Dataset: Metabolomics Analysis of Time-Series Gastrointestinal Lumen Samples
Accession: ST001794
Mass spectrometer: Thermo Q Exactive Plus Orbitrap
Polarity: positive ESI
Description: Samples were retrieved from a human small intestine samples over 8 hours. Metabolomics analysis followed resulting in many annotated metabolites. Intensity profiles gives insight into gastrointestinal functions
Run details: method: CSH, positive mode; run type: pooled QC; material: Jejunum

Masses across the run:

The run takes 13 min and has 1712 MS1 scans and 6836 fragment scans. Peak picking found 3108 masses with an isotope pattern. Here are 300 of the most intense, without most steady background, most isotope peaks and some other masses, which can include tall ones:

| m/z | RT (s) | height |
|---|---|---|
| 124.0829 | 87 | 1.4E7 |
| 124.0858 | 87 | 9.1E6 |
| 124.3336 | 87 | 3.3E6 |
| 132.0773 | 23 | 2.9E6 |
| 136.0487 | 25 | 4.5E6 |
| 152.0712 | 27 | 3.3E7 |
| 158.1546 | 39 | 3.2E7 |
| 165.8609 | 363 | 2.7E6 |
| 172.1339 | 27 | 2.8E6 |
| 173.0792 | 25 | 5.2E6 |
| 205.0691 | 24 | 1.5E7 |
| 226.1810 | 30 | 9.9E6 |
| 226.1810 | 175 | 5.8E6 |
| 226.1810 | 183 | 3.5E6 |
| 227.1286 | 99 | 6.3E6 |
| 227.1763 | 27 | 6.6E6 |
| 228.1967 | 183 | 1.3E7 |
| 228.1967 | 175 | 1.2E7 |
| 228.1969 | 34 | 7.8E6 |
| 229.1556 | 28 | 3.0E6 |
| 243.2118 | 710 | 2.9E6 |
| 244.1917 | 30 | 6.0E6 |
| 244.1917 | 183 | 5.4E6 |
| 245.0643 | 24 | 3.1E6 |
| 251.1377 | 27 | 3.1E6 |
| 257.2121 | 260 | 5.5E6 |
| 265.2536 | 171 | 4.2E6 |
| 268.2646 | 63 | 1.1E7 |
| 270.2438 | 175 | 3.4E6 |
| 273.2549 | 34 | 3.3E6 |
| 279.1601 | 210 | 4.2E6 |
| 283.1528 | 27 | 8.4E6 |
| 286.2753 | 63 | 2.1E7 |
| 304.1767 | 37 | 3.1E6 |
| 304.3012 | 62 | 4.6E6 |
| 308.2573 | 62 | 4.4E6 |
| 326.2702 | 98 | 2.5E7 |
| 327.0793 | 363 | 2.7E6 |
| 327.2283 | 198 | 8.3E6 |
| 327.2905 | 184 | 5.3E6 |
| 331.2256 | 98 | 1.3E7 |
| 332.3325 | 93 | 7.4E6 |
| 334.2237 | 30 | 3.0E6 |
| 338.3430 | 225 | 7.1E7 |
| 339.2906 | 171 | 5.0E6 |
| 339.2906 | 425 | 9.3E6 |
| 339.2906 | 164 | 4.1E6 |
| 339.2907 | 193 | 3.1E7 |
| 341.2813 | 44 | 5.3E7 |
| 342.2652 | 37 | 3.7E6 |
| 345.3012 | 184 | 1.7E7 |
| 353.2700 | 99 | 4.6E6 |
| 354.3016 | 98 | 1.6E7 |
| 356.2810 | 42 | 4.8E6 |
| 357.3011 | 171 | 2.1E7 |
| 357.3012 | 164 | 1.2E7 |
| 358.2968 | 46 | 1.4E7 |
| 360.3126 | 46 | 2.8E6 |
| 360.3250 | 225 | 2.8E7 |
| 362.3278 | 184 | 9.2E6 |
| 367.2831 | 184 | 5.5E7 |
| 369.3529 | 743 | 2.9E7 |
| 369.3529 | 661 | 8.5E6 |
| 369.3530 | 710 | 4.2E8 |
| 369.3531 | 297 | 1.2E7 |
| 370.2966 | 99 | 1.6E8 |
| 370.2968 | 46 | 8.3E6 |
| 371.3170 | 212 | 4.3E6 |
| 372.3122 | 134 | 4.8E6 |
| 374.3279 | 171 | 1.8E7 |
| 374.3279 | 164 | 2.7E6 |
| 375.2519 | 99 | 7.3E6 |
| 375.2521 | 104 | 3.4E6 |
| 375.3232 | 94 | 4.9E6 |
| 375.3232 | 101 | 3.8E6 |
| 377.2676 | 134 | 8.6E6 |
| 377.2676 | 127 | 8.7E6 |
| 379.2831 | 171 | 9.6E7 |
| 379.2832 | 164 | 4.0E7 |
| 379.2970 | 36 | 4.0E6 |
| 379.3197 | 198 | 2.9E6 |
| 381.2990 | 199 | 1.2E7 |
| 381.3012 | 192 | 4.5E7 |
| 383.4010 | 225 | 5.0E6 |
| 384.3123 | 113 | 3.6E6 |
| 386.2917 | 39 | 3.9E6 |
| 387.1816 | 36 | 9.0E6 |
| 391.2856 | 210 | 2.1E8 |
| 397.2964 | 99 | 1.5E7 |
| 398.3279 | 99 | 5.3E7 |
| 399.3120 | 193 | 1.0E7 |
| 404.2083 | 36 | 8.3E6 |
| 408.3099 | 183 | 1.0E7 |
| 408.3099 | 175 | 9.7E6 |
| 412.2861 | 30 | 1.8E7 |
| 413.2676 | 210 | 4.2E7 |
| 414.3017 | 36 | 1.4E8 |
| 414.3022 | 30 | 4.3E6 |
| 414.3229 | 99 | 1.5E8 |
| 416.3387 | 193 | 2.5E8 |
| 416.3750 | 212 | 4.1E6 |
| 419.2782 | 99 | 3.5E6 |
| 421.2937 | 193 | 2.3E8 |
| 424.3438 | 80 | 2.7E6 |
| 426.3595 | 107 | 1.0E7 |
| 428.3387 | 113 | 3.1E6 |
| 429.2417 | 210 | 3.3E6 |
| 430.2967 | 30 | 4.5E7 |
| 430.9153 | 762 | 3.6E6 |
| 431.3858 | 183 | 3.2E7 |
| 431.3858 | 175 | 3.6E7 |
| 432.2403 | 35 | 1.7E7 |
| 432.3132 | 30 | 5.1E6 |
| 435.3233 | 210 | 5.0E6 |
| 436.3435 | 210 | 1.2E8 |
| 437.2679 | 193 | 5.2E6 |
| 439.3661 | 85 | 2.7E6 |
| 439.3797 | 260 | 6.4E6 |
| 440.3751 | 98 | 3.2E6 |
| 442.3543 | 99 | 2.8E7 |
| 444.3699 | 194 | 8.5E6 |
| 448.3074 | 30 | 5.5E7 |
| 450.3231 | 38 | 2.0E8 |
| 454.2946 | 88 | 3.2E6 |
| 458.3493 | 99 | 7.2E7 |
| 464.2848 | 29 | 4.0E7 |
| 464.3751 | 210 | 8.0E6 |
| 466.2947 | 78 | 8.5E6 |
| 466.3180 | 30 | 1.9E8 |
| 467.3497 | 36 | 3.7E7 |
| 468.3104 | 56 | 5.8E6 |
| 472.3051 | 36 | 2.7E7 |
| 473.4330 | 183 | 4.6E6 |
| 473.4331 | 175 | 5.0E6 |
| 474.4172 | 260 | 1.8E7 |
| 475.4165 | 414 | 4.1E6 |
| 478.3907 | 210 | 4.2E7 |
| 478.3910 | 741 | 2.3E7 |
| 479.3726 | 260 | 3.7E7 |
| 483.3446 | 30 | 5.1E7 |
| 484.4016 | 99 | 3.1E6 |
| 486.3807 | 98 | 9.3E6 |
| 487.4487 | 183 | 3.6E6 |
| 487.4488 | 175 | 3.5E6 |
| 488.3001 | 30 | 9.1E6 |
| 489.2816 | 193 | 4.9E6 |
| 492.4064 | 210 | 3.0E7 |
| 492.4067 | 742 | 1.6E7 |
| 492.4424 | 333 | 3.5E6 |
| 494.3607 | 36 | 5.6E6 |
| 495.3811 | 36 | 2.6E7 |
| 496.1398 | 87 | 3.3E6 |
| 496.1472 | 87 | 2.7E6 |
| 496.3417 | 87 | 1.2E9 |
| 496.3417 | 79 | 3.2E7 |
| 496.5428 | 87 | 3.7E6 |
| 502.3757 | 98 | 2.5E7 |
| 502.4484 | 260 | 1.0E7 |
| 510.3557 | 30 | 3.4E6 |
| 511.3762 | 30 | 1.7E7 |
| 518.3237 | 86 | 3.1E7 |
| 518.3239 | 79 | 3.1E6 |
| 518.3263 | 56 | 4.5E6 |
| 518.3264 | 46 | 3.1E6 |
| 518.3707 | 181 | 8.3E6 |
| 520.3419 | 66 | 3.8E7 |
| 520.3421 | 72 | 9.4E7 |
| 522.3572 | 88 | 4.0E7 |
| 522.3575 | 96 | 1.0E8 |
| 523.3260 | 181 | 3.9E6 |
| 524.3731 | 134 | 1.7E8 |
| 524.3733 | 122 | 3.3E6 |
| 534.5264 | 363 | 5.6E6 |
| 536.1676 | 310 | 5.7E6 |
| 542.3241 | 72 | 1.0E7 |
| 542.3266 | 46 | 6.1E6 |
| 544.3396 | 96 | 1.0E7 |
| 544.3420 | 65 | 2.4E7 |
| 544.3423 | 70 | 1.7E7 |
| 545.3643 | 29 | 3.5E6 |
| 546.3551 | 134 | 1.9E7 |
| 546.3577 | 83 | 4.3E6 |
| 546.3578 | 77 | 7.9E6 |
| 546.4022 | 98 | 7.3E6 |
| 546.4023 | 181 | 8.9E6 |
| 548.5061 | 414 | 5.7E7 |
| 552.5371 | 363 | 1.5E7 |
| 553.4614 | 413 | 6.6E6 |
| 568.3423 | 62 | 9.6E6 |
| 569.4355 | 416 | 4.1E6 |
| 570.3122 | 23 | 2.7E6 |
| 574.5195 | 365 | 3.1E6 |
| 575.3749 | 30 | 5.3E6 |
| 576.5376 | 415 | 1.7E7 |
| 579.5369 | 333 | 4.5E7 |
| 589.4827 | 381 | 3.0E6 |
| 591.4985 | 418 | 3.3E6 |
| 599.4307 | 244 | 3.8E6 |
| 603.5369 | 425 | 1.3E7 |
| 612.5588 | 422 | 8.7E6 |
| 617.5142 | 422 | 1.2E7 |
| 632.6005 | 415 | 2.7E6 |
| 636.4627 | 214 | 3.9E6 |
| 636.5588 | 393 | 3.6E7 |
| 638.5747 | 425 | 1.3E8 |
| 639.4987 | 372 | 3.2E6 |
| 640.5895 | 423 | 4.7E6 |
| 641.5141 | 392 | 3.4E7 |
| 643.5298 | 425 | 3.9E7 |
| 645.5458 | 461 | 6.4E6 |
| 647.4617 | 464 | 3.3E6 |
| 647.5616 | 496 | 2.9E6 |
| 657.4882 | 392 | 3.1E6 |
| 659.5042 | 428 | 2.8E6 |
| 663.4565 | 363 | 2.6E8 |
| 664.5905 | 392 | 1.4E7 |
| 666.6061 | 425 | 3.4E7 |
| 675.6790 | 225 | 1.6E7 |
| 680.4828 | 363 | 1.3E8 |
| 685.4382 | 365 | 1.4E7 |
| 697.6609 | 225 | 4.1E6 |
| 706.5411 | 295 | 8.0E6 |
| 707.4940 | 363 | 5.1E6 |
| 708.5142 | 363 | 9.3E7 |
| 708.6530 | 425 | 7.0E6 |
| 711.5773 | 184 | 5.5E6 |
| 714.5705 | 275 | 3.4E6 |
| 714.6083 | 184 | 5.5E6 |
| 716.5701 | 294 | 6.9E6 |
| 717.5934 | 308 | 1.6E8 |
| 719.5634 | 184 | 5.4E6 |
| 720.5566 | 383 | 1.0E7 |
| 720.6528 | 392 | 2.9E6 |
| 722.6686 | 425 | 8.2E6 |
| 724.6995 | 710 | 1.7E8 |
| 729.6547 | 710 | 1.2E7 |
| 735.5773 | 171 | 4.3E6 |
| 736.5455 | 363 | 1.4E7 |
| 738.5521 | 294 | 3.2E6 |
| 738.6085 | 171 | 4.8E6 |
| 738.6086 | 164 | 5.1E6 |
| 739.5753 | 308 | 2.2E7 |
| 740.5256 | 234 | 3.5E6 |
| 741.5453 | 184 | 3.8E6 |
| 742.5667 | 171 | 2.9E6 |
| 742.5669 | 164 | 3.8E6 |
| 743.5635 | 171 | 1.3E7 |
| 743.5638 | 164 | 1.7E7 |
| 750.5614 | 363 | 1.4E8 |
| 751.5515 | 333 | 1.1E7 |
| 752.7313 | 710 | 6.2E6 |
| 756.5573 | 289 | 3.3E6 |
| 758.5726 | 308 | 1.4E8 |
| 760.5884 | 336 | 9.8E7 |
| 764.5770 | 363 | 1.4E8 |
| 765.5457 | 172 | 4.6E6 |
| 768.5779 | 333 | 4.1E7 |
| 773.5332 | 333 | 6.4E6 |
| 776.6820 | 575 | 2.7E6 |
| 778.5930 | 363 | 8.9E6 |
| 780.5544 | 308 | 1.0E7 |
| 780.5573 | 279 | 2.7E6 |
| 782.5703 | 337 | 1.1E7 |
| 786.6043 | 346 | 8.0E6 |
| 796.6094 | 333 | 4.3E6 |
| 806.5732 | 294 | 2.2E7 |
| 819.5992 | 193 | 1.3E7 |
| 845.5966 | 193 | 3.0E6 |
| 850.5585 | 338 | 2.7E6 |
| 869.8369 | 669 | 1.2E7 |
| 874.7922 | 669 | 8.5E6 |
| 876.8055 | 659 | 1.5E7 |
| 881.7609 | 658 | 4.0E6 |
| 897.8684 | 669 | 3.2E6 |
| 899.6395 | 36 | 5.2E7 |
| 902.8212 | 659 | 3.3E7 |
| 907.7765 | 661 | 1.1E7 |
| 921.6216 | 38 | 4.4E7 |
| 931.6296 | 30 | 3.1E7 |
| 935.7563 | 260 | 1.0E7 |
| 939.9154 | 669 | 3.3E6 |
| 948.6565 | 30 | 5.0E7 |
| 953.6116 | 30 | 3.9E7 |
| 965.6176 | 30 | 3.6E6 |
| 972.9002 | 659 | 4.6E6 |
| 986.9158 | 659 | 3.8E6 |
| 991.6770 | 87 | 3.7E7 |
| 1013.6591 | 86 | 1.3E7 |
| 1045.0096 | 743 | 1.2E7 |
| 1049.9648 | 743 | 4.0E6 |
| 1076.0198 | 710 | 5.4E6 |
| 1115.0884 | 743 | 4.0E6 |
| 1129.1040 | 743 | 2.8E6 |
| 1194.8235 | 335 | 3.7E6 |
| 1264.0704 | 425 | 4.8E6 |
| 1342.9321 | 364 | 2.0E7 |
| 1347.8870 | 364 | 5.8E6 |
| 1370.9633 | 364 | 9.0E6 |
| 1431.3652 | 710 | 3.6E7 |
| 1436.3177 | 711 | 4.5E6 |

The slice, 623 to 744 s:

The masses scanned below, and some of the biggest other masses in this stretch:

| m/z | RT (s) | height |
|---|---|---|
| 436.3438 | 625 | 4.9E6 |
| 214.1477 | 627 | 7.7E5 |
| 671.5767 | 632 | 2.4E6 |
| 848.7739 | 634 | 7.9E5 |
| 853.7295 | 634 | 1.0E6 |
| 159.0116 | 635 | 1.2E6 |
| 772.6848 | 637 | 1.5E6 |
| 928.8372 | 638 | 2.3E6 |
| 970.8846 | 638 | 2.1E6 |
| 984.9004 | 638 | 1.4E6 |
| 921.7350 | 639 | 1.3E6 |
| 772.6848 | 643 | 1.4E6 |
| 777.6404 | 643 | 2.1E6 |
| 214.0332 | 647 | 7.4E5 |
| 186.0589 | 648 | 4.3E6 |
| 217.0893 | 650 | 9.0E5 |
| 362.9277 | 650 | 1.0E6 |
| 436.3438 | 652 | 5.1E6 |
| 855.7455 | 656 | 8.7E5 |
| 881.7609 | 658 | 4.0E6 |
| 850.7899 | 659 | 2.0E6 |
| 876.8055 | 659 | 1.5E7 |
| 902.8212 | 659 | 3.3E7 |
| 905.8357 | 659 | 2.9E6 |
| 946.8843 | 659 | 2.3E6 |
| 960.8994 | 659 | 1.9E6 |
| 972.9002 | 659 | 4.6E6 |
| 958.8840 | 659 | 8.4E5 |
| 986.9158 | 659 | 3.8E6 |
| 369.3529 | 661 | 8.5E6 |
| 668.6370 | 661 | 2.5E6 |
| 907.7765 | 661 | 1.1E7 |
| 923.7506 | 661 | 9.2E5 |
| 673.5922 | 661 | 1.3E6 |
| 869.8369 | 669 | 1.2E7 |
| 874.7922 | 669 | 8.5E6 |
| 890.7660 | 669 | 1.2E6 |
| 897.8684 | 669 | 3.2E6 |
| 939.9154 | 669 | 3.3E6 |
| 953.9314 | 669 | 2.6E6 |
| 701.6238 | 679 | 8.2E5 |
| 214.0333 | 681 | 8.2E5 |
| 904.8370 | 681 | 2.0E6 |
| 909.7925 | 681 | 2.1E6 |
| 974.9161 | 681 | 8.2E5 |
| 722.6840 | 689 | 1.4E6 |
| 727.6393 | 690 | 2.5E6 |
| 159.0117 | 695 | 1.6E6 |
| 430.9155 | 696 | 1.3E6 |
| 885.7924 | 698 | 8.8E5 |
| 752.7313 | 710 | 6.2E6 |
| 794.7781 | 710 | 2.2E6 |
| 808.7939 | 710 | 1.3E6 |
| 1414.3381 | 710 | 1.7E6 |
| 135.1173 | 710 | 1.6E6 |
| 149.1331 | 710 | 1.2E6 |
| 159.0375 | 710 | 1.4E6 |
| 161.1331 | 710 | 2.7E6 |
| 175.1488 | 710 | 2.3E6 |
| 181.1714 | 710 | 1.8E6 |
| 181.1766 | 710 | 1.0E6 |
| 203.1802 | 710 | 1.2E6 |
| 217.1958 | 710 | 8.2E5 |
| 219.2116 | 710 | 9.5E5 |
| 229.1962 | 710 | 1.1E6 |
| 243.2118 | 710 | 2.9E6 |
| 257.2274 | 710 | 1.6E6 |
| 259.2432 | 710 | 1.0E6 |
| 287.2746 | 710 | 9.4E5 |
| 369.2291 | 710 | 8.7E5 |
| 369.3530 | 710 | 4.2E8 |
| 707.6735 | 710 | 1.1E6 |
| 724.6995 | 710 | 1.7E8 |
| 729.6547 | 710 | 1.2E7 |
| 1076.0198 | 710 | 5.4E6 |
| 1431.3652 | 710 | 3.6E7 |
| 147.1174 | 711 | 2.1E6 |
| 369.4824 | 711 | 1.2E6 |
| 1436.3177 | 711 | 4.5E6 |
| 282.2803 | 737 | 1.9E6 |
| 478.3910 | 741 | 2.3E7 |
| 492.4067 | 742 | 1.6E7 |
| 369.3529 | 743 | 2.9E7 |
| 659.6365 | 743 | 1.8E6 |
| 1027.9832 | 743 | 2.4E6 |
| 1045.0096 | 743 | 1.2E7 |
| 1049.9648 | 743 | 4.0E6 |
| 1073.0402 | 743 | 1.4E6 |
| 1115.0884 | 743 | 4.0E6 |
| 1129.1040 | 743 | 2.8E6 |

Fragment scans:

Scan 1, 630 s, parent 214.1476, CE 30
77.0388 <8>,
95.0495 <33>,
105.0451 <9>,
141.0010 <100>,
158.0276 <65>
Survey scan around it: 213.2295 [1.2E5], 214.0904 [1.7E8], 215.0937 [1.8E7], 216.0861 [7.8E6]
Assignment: Unknown. The spectrum may be mixed.

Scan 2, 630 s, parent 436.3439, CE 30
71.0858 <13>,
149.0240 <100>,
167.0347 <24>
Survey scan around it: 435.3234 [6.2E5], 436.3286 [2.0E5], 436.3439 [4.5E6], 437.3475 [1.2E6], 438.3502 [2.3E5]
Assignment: C26H46NO4+; most likely C26H42O4 as [M+NH4]+. No structure assigned. Confidence 0.93. Likely class: Benzene and substituted derivatives.
Peaks:
  71.0858 C5H11+
  149.0240 C8H5O3+
  167.0347 C8H7O4+
Ranked candidates for C26H42O4 [M+NH4]+:
  Dinonyl phthalate, CCCCCCCCCOC(=O)c1ccccc1C(=O)OCCCCCCCCC: 0.11
  Octyl decyl phthalate, CCCCCCCCCCOC(=O)c1ccccc1C(=O)OCCCCCCCC: 0.05
  1-O-heptyl 2-O-undecyl benzene-1,2-dicarboxylate, CCCCCCCCCCCOC(=O)c1ccccc1C(=O)OCCCCCCC: 0.04
  bis(2-ethylheptyl) benzene-1,2-dicarboxylate, CCCCCC(CC)COC(=O)c1ccccc1C(=O)OCC(CC)CCCCC: 0.03
  none of these: 0.77

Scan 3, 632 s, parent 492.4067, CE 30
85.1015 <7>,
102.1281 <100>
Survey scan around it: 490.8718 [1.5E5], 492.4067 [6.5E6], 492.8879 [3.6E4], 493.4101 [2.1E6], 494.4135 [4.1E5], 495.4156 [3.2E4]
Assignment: Tentative composition C30H54NO4+. Confidence 0.69.
Peaks:
  85.1015 C6H13+
  102.1281 C6H16N+

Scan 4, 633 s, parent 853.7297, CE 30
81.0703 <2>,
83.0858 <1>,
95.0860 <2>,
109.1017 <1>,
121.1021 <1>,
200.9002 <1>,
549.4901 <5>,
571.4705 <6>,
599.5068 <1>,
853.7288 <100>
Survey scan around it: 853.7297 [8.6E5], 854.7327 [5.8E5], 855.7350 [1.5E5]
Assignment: C53H98NaO6+; most likely C53H98O6 as [M+Na]+. No structure assigned. Confidence 0.86.
Peaks:
  81.0703 C6H9+
  83.0858 C6H11+
  95.0860 C7H11+
  109.1017 C8H13+
  121.1021 C9H13+
  549.4901 C35H65O4+
  571.4705 C35H64NaO4+
  599.5068 C39H67O4+
  853.7288 C53H98NaO6+ (precursor)

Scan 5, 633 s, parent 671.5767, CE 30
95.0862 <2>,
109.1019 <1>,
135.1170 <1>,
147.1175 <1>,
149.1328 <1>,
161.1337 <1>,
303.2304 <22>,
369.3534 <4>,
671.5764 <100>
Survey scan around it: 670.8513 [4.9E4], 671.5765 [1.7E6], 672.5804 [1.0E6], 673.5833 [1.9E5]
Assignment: Tentatively the lipid CE 18:2 (C45H76O2, [M+Na]+). Confidence 0.57.
Peaks:
  95.0862 C7H11+
  109.1019 C8H13+
  135.1170 C10H15+
  147.1175 C11H15+
  149.1328 C11H17+
  161.1337 C12H17+
  303.2304 C18H32NaO2+
  369.3534 C27H45+
  671.5764 C45H76NaO2+ (precursor)

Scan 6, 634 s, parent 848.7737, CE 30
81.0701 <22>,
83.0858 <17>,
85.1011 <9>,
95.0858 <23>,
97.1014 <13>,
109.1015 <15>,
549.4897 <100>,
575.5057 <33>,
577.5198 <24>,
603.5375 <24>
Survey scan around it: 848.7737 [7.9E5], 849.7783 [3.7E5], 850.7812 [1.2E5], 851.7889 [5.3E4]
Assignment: Elutes with scan 4, and together they fit one molecule, C53H98O6, as [M+Na]+ there and [M+NH4]+ here. Level 3: TG 50:2 | C53H98O6 | [M+NH4]+. Sum composition; the individual chains are not resolved.
Peaks:
  81.0701 C6H9+
  83.0858 C6H11+
  85.1011 C6H13+
  95.0858 C7H11+
  97.1014 C7H13+
  109.1015 C8H13+
  549.4897 C35H65O4+
  575.5057 C37H67O4+
  577.5198 C37H69O4+
  603.5375 C39H71O4+

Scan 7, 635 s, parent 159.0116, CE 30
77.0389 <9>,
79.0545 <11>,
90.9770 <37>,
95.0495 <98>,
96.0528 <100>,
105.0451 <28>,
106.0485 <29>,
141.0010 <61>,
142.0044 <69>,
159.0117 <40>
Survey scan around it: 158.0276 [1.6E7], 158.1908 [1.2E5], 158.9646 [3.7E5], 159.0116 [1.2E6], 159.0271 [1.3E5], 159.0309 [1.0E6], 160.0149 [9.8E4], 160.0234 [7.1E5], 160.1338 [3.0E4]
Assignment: The ion is C6H7O3S+. Much of the strong signal is not assigned to this ion. The spectrum may be mixed.

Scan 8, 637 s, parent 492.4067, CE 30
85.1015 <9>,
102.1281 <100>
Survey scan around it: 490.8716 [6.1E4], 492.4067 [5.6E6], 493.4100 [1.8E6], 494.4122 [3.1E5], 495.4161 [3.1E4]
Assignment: Tentative composition C30H54NO4+. Confidence 0.69.
Peaks:
  85.1015 C6H13+
  102.1281 C6H16N+

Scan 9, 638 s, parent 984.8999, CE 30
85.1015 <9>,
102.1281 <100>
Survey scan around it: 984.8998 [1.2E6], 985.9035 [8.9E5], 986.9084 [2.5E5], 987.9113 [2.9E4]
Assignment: Tentative composition C63H118NO6+. Confidence 0.81.
Peaks:
  85.1015 C6H13+

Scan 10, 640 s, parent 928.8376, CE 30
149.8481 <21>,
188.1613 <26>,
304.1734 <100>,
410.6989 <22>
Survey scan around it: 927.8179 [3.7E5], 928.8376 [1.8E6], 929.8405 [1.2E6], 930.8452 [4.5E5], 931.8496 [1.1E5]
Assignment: Tentative composition C59H110NO6+. This scan alone may not settle the call.

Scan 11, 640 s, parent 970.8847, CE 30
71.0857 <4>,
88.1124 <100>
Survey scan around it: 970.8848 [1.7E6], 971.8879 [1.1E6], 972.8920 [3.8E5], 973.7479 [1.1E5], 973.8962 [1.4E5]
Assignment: The ion is C62H116NO6+. Confidence 0.90.
Peaks:
  71.0857 C5H11+

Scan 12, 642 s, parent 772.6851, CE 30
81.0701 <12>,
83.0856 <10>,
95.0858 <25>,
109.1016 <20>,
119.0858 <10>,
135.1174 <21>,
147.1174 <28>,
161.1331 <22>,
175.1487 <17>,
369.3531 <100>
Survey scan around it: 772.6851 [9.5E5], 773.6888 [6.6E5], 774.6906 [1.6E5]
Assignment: Small ions: 161.1331 C12H17+, 147.1174 C11H15+, 135.1174 C10H15+, 119.0858 C9H11+, 109.1016 C8H13+, 95.0858 C7H11+, 83.0856 C6H11+, 81.0701 C6H9+.

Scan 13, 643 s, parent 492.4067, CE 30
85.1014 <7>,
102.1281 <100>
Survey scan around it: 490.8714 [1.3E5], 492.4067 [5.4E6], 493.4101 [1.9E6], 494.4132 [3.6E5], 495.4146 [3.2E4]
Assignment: Tentative composition C30H54NO4+. Confidence 0.81.
Peaks:
  85.1014 C6H13+

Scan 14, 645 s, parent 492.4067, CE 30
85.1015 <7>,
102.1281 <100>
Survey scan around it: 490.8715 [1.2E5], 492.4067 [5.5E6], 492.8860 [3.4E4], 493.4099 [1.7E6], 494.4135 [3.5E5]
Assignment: Tentative composition C30H54NO4+. Confidence 0.69.
Peaks:
  85.1015 C6H13+
  102.1281 C6H16N+

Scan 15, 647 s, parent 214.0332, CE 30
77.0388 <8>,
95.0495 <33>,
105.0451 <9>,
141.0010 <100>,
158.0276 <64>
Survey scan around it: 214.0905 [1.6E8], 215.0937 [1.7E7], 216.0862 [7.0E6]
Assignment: No annotation. The spectrum may be mixed.

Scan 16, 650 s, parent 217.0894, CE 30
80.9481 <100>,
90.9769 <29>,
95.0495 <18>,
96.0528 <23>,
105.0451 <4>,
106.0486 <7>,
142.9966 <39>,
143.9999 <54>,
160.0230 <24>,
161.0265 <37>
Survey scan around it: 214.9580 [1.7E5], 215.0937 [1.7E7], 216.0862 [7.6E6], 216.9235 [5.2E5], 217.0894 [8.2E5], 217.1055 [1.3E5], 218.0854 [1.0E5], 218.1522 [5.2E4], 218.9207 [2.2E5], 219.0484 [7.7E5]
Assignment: Losses from the precursor: C4H8 to 161.0265. Small ions: 95.0495 C6H7O+.

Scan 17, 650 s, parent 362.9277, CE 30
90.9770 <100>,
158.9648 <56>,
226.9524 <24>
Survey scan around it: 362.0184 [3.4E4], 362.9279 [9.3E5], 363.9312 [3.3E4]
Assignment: Likely salt cluster ion. Confidence 0.80.

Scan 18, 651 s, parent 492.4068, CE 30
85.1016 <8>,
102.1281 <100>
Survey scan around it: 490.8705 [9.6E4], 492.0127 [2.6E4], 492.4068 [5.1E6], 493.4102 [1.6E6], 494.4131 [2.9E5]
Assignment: Tentative composition C30H54NO4+. Confidence 0.69.
Peaks:
  85.1016 C6H13+
  102.1281 C6H16N+

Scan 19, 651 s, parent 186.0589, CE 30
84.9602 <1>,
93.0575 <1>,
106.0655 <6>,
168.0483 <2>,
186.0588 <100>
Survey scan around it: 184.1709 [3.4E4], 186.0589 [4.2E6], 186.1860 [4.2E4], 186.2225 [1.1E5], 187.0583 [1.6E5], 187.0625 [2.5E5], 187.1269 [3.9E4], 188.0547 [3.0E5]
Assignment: Tentative composition C8H12NO2S+. This spectrum alone may not be enough to confirm it. Confidence 0.78.
Peaks:
  93.0575 C6H7N+•
  106.0655 C7H8N+ loss of CH4O2S
  168.0483 C8H10NOS+ loss of H2O
  186.0588 C8H12NO2S+ (precursor)

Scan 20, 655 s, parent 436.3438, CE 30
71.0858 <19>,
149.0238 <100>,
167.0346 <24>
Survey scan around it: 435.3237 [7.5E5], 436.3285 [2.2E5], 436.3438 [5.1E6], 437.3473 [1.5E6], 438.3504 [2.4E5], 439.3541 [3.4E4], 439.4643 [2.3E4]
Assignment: C26H46NO4+; most likely C26H42O4 as [M+NH4]+. No structure assigned. Confidence 0.93.
Peaks:
  71.0858 C5H11+
  149.0238 C8H5O3+
  167.0346 C8H7O4+
Ranked candidates for C26H42O4 [M+NH4]+:
  Dinonyl phthalate, CCCCCCCCCOC(=O)c1ccccc1C(=O)OCCCCCCCCC: 0.11
  Octyl decyl phthalate, CCCCCCCCCCOC(=O)c1ccccc1C(=O)OCCCCCCCC: 0.05
  1-O-heptyl 2-O-undecyl benzene-1,2-dicarboxylate, CCCCCCCCCCCOC(=O)c1ccccc1C(=O)OCCCCCCC: 0.04
  bis(2-ethylheptyl) benzene-1,2-dicarboxylate, CCCCCC(CC)COC(=O)c1ccccc1C(=O)OCC(CC)CCCCC: 0.03
  none of these: 0.77

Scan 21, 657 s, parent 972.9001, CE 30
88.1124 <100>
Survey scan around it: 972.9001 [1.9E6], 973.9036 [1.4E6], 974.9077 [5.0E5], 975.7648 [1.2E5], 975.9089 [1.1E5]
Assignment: Tentative composition C62H118NO6+. Confidence 0.78.

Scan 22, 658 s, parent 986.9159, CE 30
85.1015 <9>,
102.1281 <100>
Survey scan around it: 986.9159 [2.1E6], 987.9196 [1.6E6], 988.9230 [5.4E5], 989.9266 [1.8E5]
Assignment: Tentative composition C63H120NO6+. Confidence 0.83.
Peaks:
  85.1015 C6H13+

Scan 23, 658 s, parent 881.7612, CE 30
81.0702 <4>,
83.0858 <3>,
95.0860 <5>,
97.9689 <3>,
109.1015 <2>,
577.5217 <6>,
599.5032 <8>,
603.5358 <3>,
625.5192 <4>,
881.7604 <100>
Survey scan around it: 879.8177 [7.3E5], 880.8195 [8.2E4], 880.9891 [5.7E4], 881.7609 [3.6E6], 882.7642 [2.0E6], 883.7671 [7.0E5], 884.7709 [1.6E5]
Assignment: C55H102NaO6+; most likely C55H102O6 as [M+Na]+. No structure assigned. Confidence 0.89. Likely class: Glycerolipids.
Peaks:
  81.0702 C6H9+
  83.0858 C6H11+
  95.0860 C7H11+
  109.1015 C8H13+
  577.5217 C37H69O4+
  599.5032 C37H68NaO4+
  625.5192 C39H70NaO4+
  881.7604 C55H102NaO6+ (precursor)

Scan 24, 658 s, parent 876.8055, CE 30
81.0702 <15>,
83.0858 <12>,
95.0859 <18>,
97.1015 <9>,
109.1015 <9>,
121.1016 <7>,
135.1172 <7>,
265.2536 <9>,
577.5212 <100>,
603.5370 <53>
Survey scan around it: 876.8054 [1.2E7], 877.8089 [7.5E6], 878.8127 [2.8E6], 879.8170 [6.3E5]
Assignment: Elutes with scan 23, and the two masses fit one molecule, C55H102O6, as [M+Na]+ there and [M+NH4]+ here. [M+NH4]+ of TG 52:2, C55H102O6 (rule-based lipid annotation). Only the total of carbons and double bonds is known.
Peaks:
  81.0702 C6H9+
  83.0858 C6H11+
  95.0859 C7H11+
  97.1015 C7H13+
  109.1015 C8H13+
  121.1016 C9H13+
  135.1172 C10H15+
  265.2536 C18H33O+
  577.5212 C37H69O4+
  603.5370 C39H71O4+

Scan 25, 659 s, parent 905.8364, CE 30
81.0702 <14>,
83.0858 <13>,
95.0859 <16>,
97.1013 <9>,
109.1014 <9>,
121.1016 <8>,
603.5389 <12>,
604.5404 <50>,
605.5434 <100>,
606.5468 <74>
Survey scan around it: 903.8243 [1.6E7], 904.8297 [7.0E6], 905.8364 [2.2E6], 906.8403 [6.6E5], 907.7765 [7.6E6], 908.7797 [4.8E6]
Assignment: Small ions: 121.1016 C9H13+, 109.1014 C8H13+, 97.1013 C7H13+, 95.0859 C7H11+, 83.0858 C6H11+, 81.0702 C6H9+.

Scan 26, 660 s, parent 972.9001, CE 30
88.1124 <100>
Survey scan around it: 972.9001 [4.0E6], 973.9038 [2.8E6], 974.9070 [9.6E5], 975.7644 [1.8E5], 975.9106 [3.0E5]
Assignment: Tentative composition C62H118NO6+. Confidence 0.78.

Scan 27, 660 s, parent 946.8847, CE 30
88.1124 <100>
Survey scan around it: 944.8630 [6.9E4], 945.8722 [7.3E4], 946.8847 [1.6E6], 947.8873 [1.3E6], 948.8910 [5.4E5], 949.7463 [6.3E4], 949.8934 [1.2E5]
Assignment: Tentative composition C60H116NO6+. Confidence 0.76.

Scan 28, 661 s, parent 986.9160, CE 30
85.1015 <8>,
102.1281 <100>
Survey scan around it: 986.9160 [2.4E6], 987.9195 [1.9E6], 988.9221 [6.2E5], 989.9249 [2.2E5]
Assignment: Tentative composition C63H120NO6+. Confidence 0.83.
Peaks:
  85.1015 C6H13+

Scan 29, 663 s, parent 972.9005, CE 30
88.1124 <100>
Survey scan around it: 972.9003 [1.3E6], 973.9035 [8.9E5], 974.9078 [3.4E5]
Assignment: Tentative composition C62H118NO6+. Confidence 0.78.

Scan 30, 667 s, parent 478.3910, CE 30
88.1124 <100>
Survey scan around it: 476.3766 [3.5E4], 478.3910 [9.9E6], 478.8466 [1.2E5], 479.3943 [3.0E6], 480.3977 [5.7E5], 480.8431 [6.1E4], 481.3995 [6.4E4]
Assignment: Tentative composition C29H52NO4+. Confidence 0.81.
Peaks:
  88.1124 C5H14N+

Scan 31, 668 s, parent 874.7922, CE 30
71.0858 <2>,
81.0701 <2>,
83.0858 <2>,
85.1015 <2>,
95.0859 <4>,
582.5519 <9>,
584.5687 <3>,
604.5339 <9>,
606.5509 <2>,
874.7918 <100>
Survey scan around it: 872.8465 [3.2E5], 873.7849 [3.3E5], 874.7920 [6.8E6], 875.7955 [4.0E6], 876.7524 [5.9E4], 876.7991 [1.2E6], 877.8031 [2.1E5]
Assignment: Small ions: 95.0859 C7H11+, 85.1015 C6H13+, 83.0858 C6H11+, 81.0701 C6H9+, 71.0858 C5H11+.

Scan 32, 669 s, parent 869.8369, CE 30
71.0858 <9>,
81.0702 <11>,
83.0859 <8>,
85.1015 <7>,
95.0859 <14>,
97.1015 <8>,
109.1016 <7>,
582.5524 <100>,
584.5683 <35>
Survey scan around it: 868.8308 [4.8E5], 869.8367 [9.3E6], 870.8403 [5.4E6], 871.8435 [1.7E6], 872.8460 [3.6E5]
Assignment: Small ions: 109.1016 C8H13+, 97.1015 C7H13+, 95.0859 C7H11+, 85.1015 C6H13+, 83.0859 C6H11+, 81.0702 C6H9+, 71.0858 C5H11+.

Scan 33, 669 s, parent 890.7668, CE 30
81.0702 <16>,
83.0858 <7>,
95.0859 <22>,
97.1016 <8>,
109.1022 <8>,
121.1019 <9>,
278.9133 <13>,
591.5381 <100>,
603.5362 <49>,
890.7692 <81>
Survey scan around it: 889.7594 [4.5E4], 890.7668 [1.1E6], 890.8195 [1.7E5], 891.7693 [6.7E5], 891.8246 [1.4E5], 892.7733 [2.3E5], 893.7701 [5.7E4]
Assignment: Small ions: 121.1019 C9H13+, 97.1016 C7H13+, 95.0859 C7H11+, 83.0858 C6H11+, 81.0702 C6H9+.

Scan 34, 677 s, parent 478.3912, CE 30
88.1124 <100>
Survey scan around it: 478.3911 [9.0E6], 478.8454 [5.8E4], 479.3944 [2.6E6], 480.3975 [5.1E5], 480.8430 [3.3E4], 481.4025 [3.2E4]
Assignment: Tentative composition C29H52NO4+. Confidence 0.81.
Peaks:
  88.1124 C5H14N+

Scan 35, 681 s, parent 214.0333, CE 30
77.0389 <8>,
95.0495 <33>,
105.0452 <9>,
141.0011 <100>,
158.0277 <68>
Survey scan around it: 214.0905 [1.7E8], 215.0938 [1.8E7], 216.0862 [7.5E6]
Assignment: No confident match or formula. The spectrum may be mixed.

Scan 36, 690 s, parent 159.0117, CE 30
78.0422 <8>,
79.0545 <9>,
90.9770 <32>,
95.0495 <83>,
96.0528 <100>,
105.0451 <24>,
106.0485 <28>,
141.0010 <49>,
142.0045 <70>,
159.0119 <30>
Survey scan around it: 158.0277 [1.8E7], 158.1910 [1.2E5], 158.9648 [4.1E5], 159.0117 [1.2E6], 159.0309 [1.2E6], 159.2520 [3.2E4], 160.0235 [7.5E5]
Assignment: The ion is C6H7O3S+. Much of the strong signal is not assigned to this ion. The spectrum may be mixed.

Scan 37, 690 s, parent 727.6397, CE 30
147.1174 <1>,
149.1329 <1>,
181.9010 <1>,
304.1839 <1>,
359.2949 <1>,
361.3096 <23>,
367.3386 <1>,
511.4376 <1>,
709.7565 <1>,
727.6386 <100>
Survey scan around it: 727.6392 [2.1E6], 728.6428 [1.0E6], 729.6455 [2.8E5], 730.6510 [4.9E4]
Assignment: Likely SE 27:2/22:1, CCCCCCCCC=CCCCCCCCCCCCC(=O)OC1CCC2(C)C(=CCC3C2CCC2(C)C(C(C)CCC=C(C)C)CCC32)C1 or a close isomer (C49H84O2, [M+Na]+). Confidence 0.70.
Peaks:
  147.1174 C11H15+
  149.1329 C11H17+
  359.2949 C24H39O2+
  361.3096 C22H42NaO2+
  727.6386 C49H84NaO2+ (precursor)

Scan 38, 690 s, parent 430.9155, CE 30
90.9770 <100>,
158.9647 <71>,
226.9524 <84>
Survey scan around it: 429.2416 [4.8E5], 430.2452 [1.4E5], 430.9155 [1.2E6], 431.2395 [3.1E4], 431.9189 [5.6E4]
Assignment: Likely salt cluster ion. Confidence 0.84.

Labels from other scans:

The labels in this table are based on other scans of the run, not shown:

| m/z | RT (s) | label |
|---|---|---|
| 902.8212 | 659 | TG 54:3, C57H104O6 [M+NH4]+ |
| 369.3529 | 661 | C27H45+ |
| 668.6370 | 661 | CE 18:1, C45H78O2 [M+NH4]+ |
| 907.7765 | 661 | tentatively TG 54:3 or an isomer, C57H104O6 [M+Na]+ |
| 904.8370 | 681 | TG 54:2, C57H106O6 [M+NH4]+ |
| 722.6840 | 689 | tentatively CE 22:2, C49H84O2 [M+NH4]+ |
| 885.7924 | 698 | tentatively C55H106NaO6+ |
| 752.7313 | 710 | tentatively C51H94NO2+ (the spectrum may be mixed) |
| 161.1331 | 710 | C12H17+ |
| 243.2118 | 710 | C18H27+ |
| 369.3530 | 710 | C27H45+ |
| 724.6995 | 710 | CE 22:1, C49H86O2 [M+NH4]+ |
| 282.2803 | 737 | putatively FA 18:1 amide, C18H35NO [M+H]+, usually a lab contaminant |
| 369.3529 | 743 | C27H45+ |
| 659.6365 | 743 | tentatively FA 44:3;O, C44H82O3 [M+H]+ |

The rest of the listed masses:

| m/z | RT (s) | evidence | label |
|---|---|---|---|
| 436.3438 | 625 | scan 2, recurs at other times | probably C26H42O4 [M+NH4]+ (perhaps background, or a peak's tail) |
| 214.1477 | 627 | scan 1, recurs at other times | unknown (perhaps background, or a peak's tail) |
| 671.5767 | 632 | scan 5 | tentatively CE 18:2, C45H76O2 [M+Na]+ |
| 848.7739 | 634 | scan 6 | TG 50:2, C53H98O6 [M+NH4]+ |
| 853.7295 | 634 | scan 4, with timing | probably [M+Na]+ of the molecule that gives 848.7739 (TG 50:2) |
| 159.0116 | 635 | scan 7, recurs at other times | probably C6H7O3S+ (the spectrum may be mixed) (perhaps background, or a peak's tail) |
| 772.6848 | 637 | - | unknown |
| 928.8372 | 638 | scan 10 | tentatively C59H110NO6+ |
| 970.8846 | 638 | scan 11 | C62H116NO6+ |
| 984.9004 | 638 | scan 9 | tentatively C63H118NO6+ |
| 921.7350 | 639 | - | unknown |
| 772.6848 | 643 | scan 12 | unknown |
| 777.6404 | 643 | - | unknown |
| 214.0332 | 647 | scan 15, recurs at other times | unknown (perhaps background, or a peak's tail) |
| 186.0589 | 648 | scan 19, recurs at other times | tentatively C8H12NO2S+ (perhaps background, or a peak's tail) |
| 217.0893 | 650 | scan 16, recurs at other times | unknown (perhaps background, or a peak's tail) |
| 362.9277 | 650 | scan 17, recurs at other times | probably a salt cluster ion (perhaps background, or a peak's tail) |
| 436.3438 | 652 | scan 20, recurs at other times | probably C26H42O4 [M+NH4]+ (perhaps background, or a peak's tail) |
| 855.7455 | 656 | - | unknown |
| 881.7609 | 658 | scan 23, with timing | probably [M+Na]+ of the molecule that gives 876.8055 (TG 52:2) |
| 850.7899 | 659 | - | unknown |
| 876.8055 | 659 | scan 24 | TG 52:2, C55H102O6 [M+NH4]+ |
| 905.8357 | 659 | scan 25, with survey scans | probably an isotope peak of 902.8212 |
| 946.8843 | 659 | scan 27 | tentatively C60H116NO6+ |
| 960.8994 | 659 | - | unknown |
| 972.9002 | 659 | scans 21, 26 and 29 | tentatively C62H118NO6+ |
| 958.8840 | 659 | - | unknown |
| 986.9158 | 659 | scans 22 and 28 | tentatively C63H120NO6+ |
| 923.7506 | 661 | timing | probably [M+K]+ of the molecule that gives 907.7765 (tentatively TG 54:3 or an isomer) |
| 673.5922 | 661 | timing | probably [M+Na]+ of the molecule that gives 668.6370 (CE 18:1) |
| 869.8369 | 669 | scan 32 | unknown |
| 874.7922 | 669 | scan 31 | unknown |
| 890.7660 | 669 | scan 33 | unknown |
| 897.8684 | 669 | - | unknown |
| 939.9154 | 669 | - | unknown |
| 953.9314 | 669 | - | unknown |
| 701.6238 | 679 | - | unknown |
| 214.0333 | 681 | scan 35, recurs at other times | unknown (perhaps background, or a peak's tail) |
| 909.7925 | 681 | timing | probably [M+Na]+ of the molecule that gives 904.8370 (TG 54:2) |
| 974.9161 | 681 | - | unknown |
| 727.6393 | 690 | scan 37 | likely SE 27:2/22:1 or an isomer, C49H84O2 [M+Na]+ |
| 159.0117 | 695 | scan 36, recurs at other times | probably C6H7O3S+ (the spectrum may be mixed) (perhaps background, or a peak's tail) |
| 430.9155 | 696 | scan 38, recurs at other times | probably a salt cluster ion (perhaps background, or a peak's tail) |
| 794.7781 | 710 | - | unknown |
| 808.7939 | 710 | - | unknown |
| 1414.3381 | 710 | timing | probably [2M+H]+ of the molecule that gives 724.6995 (CE 22:1) |
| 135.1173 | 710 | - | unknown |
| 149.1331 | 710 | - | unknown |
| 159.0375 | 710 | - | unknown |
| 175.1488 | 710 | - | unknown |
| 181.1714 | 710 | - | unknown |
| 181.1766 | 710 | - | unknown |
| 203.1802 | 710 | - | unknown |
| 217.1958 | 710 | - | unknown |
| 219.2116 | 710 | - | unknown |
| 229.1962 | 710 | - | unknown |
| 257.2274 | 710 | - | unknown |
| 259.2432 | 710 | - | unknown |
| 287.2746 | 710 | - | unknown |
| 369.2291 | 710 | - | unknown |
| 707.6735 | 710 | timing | probably [M+H]+ of the molecule that gives 724.6995 (CE 22:1) |
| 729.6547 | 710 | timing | probably [M+Na]+ of the molecule that gives 724.6995 (CE 22:1) |
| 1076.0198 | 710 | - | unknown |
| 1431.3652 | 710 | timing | probably [2M+NH4]+ of the molecule that gives 724.6995 (CE 22:1) |
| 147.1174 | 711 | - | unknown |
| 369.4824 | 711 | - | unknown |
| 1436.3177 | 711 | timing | probably [2M+Na]+ of the molecule that gives 724.6995 (CE 22:1) |
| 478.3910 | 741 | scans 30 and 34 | tentatively C29H52NO4+ |
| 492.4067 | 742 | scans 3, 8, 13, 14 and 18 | tentatively C30H54NO4+ |
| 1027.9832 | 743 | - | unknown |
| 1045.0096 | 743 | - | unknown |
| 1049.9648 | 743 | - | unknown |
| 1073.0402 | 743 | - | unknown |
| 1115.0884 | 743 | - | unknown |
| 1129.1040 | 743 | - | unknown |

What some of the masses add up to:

- At 634 s, 2 masses probably come from one molecule, TG 50:2 (C53H98O6): 848.7739 [M+NH4]+ and 853.7295 [M+Na]+.
- At 659 s, 2 masses probably come from one molecule, TG 52:2 (C55H102O6): 876.8055 [M+NH4]+ and 881.7609 [M+Na]+.
- At 661 s, 2 masses probably come from one molecule, CE 18:1 (C45H78O2): 668.6370 [M+NH4]+ and 673.5922 [M+Na]+.
- At 661 s, 2 masses probably come from one molecule, tentatively TG 54:3 or an isomer (C57H104O6): 907.7765 [M+Na]+ and 923.7506 [M+K]+.
- At 681 s, 2 masses probably come from one molecule, TG 54:2 (C57H106O6): 904.8370 [M+NH4]+ and 909.7925 [M+Na]+.
- At 710 s, 6 masses probably come from one molecule, CE 22:1 (C49H86O2): 724.6995 [M+NH4]+, 707.6735 [M+H]+, 729.6547 [M+Na]+, 1414.3381 [2M+H]+, 1436.3177 [2M+Na]+ and 1431.3652 [2M+NH4]+.